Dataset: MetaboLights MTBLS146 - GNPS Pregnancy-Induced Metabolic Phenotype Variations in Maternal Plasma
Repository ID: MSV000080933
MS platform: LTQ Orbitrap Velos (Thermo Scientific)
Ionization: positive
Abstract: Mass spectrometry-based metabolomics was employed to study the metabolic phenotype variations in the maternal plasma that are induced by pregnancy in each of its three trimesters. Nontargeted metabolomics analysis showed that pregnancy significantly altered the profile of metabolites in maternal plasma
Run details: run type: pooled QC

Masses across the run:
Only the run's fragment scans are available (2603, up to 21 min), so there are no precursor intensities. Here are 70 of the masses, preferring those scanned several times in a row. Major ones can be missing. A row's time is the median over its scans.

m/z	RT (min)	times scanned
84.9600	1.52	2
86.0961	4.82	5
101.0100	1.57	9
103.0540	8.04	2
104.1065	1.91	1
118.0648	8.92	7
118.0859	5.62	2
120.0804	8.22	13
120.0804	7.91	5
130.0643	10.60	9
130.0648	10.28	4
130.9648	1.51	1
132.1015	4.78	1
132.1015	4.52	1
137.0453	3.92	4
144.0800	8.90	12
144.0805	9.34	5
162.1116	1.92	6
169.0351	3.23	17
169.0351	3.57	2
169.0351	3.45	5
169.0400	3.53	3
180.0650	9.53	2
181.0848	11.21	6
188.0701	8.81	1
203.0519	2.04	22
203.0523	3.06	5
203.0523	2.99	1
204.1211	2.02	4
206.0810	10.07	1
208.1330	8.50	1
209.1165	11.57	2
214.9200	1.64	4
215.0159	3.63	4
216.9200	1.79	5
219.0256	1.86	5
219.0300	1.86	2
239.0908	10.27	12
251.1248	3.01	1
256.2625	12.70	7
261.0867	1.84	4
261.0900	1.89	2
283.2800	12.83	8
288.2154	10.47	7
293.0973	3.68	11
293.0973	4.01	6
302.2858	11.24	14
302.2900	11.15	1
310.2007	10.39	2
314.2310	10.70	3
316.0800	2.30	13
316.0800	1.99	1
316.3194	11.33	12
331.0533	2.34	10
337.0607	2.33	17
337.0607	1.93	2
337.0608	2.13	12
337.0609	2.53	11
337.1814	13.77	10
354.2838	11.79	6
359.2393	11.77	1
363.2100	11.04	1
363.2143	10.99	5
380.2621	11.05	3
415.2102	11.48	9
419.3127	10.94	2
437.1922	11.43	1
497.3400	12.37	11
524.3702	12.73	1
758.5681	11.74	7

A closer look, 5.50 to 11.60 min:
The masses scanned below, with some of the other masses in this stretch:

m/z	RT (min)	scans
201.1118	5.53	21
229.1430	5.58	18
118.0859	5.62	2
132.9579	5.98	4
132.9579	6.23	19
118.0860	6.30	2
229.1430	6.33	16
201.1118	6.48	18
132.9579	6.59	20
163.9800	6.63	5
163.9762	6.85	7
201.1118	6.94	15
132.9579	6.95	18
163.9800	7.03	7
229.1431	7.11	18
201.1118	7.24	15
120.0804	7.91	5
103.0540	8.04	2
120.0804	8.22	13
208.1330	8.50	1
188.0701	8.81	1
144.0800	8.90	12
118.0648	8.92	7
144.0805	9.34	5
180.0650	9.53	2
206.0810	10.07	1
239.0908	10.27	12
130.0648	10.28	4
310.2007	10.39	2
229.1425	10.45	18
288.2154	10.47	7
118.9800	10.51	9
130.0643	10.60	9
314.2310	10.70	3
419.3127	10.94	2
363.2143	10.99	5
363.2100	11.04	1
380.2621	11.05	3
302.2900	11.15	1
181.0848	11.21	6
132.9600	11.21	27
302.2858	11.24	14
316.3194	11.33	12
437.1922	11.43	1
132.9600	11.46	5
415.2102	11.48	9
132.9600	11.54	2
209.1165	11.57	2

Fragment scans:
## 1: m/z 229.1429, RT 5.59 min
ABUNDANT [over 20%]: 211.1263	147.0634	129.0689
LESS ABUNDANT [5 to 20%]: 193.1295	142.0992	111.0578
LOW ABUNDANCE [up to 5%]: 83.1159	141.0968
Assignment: Ion formula probably C12H21O4+. This scan alone may not settle the call. Much of the strong signal is not assigned to this ion.

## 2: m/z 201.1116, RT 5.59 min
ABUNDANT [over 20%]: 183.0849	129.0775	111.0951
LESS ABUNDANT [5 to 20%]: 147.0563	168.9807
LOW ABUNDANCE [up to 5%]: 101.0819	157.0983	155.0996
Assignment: Ion formula probably C10H17O4+. This scan alone may not settle the call. Much of the strong signal is not assigned to this ion.

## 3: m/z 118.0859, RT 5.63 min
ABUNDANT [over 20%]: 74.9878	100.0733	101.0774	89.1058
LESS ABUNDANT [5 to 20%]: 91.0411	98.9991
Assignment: Ion formula probably C5H12NO2+. Much of the strong signal is not assigned to this ion.

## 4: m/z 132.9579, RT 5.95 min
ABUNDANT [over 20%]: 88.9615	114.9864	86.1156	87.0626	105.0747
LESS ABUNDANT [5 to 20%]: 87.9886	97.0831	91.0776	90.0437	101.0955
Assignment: Likely inorganic or metal-containing ion. This scan alone may not settle the call.

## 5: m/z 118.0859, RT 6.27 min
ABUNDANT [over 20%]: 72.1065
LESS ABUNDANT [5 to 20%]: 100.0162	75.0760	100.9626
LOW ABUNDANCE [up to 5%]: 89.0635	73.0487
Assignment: Ion formula C5H12NO2+; adduct and structure open. Much of the strong signal is not assigned to this ion.

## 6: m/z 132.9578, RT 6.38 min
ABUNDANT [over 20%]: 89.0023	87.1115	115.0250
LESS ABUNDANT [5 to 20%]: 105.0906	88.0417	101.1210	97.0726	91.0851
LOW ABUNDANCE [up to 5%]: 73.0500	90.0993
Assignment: Likely inorganic or metal-containing ion. This scan alone may not settle the call.

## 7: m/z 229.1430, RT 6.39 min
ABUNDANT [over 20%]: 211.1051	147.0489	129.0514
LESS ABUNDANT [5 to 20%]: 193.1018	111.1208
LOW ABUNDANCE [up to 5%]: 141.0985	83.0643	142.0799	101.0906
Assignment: Ion formula probably C12H21O4+. This scan alone may not settle the call. Much of the strong signal is not assigned to this ion.

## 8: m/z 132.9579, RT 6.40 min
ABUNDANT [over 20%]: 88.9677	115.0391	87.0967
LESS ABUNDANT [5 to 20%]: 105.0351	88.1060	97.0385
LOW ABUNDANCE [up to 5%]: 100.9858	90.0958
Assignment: Likely inorganic or metal-containing ion. This scan alone may not settle the call.

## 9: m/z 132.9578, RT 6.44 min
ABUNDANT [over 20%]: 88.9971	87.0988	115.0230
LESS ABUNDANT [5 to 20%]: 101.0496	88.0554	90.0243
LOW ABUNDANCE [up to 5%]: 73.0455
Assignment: Likely inorganic or metal-containing ion. This scan alone may not settle the call.

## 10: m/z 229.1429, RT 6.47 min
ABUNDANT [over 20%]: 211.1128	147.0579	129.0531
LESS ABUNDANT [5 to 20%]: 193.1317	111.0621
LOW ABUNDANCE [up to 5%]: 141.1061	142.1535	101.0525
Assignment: Ion formula C12H21O4+; adduct and structure open. This scan alone may not settle the call. Much of the strong signal is not assigned to this ion.

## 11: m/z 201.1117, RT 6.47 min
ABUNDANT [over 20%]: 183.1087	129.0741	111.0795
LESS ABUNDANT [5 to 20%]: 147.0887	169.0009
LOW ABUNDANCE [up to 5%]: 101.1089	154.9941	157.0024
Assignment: Ion formula probably C10H17O4+. This scan alone may not settle the call. Much of the strong signal is not assigned to this ion.

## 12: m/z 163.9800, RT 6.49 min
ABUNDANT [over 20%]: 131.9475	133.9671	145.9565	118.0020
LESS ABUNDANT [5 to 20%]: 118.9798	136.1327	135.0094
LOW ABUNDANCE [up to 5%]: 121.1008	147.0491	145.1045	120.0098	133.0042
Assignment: Likely inorganic or metal-containing ion. This scan alone may not settle the call.

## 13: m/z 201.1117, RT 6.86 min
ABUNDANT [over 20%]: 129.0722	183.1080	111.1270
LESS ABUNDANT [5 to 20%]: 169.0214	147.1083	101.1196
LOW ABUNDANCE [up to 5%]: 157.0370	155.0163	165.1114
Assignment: Ion formula probably C10H17O4+. This scan alone may not settle the call. Much of the strong signal is not assigned to this ion.

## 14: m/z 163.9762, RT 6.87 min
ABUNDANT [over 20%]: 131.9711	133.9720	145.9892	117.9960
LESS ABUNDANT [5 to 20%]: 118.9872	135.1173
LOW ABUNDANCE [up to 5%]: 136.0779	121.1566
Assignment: Likely inorganic or metal-containing ion. This scan alone may not settle the call.

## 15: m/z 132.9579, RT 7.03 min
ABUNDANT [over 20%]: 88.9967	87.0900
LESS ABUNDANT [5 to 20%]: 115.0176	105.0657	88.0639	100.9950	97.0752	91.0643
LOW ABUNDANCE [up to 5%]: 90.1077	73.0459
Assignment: Likely inorganic or metal-containing ion. This scan alone may not settle the call.

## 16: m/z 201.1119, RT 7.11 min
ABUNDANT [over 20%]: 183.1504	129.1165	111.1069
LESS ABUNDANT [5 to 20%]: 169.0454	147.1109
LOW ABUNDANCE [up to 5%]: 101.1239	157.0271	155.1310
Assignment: Ion formula probably C10H17O4+. This scan alone may not settle the call. Much of the strong signal is not assigned to this ion.

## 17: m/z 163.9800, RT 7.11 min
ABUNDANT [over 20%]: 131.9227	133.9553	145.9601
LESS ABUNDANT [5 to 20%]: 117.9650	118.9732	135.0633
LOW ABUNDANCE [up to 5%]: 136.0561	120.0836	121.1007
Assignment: Likely inorganic or metal-containing ion.

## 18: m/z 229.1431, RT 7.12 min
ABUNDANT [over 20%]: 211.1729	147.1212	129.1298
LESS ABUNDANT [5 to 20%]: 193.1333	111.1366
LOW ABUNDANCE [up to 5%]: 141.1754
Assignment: Ion formula probably C12H21O4+. This scan alone may not settle the call. Much of the strong signal is not assigned to this ion.

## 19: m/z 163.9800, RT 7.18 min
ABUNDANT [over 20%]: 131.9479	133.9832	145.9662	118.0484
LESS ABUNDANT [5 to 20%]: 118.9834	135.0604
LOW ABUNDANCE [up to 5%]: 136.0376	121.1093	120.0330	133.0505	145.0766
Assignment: Likely inorganic or metal-containing ion. This scan alone may not settle the call.

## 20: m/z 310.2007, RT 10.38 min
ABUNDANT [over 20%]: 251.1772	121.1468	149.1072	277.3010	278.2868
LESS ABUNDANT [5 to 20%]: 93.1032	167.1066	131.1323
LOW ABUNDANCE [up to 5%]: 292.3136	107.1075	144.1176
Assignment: Ion formula probably C15H29NNaO4+. Another ion of the same compound would help confirm this. Much of the strong signal is not assigned to this ion.

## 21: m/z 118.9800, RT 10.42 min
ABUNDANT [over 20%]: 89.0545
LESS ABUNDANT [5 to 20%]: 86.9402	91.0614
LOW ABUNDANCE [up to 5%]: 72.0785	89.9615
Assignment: Likely inorganic or metal-containing ion. This scan alone may not settle the call.

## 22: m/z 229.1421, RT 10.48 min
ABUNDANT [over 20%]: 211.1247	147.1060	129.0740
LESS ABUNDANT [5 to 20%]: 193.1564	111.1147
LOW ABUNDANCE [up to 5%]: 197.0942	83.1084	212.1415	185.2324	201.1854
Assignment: Ion formula probably C12H21O4+. This scan alone may not settle the call. Much of the strong signal is not assigned to this ion.

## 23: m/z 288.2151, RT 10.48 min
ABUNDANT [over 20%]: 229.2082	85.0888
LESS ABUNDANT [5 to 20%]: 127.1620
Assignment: Ion formula probably C15H30NO4+. This scan alone may not settle the call. Much of the strong signal is not assigned to this ion.

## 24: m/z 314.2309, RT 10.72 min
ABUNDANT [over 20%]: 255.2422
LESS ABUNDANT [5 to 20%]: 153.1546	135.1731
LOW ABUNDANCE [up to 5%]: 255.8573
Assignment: Ion formula probably C17H32NO4+. This scan alone may not settle the call. Much of the strong signal is not assigned to this ion.

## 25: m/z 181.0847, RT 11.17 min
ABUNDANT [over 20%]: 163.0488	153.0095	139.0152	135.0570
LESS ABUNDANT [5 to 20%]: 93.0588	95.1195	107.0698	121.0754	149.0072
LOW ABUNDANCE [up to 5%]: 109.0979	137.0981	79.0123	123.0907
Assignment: Ion formula probably C10H13O3+. This scan alone may not settle the call. Much of the strong signal is not assigned to this ion.

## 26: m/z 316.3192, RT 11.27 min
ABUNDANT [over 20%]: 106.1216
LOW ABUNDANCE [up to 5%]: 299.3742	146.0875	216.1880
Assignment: Ion formula probably C19H42NO2+. This scan alone may not settle the call. Much of the strong signal is not assigned to this ion.

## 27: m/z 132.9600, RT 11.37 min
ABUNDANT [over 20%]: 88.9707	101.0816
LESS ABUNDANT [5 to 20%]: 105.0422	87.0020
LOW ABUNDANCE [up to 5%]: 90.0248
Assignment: Likely inorganic or metal-containing ion. This scan alone may not settle the call.

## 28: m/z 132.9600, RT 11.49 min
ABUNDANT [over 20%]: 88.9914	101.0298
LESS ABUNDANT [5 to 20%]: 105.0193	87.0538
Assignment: Likely inorganic or metal-containing ion. This scan alone may not settle the call.

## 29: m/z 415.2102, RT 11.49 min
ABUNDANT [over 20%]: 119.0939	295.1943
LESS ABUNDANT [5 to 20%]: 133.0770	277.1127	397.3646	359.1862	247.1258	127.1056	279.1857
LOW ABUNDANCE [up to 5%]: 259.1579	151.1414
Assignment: Ion formula probably C24H31O6+. This scan alone may not settle the call. Much of the strong signal is not assigned to this ion.

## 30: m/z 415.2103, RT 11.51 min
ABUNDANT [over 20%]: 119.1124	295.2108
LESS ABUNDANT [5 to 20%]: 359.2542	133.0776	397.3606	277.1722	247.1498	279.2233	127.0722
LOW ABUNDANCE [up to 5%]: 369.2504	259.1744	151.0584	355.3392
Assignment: Ion formula probably C24H31O6+. This scan alone may not settle the call. Much of the strong signal is not assigned to this ion.

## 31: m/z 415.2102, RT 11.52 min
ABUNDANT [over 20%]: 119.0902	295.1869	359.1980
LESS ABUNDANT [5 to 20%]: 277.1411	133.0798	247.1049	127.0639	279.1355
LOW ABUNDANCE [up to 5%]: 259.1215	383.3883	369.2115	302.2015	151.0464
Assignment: Ion formula probably C24H31O6+. This scan alone may not settle the call.

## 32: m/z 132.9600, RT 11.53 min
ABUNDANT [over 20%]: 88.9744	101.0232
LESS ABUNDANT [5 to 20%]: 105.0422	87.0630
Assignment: Likely inorganic or metal-containing ion. This scan alone may not settle the call.

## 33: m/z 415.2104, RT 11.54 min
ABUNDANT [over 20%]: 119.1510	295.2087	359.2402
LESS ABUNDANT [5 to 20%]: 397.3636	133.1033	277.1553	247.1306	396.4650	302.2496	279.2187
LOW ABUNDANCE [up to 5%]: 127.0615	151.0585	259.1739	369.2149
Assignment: Ion formula probably C24H31O6+. This scan alone may not settle the call. Much of the strong signal is not assigned to this ion.

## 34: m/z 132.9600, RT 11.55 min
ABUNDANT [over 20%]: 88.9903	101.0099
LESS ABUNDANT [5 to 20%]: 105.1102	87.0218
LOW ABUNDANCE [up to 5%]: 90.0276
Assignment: Likely inorganic or metal-containing ion. This scan alone may not settle the call.

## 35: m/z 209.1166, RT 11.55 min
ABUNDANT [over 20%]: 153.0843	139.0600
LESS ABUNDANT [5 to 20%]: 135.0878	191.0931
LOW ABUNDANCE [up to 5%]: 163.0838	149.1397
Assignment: Ion formula C12H17O3+; adduct and structure open. This scan alone may not settle the call. Much of the strong signal is not assigned to this ion.

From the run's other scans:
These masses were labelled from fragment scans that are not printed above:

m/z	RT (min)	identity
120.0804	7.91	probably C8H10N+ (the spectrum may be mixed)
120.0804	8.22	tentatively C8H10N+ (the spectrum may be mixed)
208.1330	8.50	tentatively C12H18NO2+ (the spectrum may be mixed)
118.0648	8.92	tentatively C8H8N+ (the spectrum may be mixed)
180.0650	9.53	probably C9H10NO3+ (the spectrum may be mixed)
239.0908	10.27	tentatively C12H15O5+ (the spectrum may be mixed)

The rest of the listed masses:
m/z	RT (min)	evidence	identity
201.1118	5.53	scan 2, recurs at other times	tentatively C10H17O4+ (the spectrum may be mixed) (perhaps background, or a peak's tail)
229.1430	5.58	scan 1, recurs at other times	tentatively C12H21O4+ (the spectrum may be mixed) (perhaps background, or a peak's tail)
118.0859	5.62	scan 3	tentatively C5H12NO2+ (the spectrum may be mixed)
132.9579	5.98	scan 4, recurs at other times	probably an inorganic or metal-containing ion (perhaps background, or a peak's tail)
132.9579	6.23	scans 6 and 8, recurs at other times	probably an inorganic or metal-containing ion (perhaps background, or a peak's tail)
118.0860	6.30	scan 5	probably C5H12NO2+ (the spectrum may be mixed)
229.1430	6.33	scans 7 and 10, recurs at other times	tentatively C12H21O4+ (the spectrum may be mixed) (perhaps background, or a peak's tail)
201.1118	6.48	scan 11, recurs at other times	tentatively C10H17O4+ (the spectrum may be mixed) (perhaps background, or a peak's tail)
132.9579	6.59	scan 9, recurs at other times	probably an inorganic or metal-containing ion (perhaps background, or a peak's tail)
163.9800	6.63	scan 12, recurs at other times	probably an inorganic or metal-containing ion (perhaps background, or a peak's tail)
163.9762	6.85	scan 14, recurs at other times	probably an inorganic or metal-containing ion (perhaps background, or a peak's tail)
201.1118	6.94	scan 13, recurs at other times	tentatively C10H17O4+ (the spectrum may be mixed) (perhaps background, or a peak's tail)
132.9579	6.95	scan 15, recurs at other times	probably an inorganic or metal-containing ion (perhaps background, or a peak's tail)
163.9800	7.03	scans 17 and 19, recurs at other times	probably an inorganic or metal-containing ion (perhaps background, or a peak's tail)
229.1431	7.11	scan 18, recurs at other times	tentatively C12H21O4+ (the spectrum may be mixed) (perhaps background, or a peak's tail)
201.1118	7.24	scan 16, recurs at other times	tentatively C10H17O4+ (the spectrum may be mixed) (perhaps background, or a peak's tail)
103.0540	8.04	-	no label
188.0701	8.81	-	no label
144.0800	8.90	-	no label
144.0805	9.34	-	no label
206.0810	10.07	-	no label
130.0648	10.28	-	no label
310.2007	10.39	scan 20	tentatively C15H29NNaO4+ (the spectrum may be mixed)
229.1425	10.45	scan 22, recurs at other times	tentatively C12H21O4+ (the spectrum may be mixed) (perhaps background, or a peak's tail)
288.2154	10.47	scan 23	tentatively C15H30NO4+ (the spectrum may be mixed)
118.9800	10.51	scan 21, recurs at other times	probably an inorganic or metal-containing ion (perhaps background, or a peak's tail)
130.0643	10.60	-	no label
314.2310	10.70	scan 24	tentatively C17H32NO4+ (the spectrum may be mixed)
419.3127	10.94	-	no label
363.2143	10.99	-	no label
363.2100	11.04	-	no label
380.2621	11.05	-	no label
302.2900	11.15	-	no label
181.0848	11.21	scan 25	tentatively C10H13O3+ (the spectrum may be mixed)
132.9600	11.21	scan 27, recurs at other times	probably an inorganic or metal-containing ion (perhaps background, or a peak's tail)
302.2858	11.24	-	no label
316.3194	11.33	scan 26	tentatively C19H42NO2+ (the spectrum may be mixed)
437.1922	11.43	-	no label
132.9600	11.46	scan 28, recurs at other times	probably an inorganic or metal-containing ion (perhaps background, or a peak's tail)
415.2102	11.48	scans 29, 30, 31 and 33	tentatively C24H31O6+ (the spectrum may be mixed)
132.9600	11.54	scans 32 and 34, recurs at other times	probably an inorganic or metal-containing ion (perhaps background, or a peak's tail)
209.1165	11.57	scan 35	probably C12H17O3+ (the spectrum may be mixed)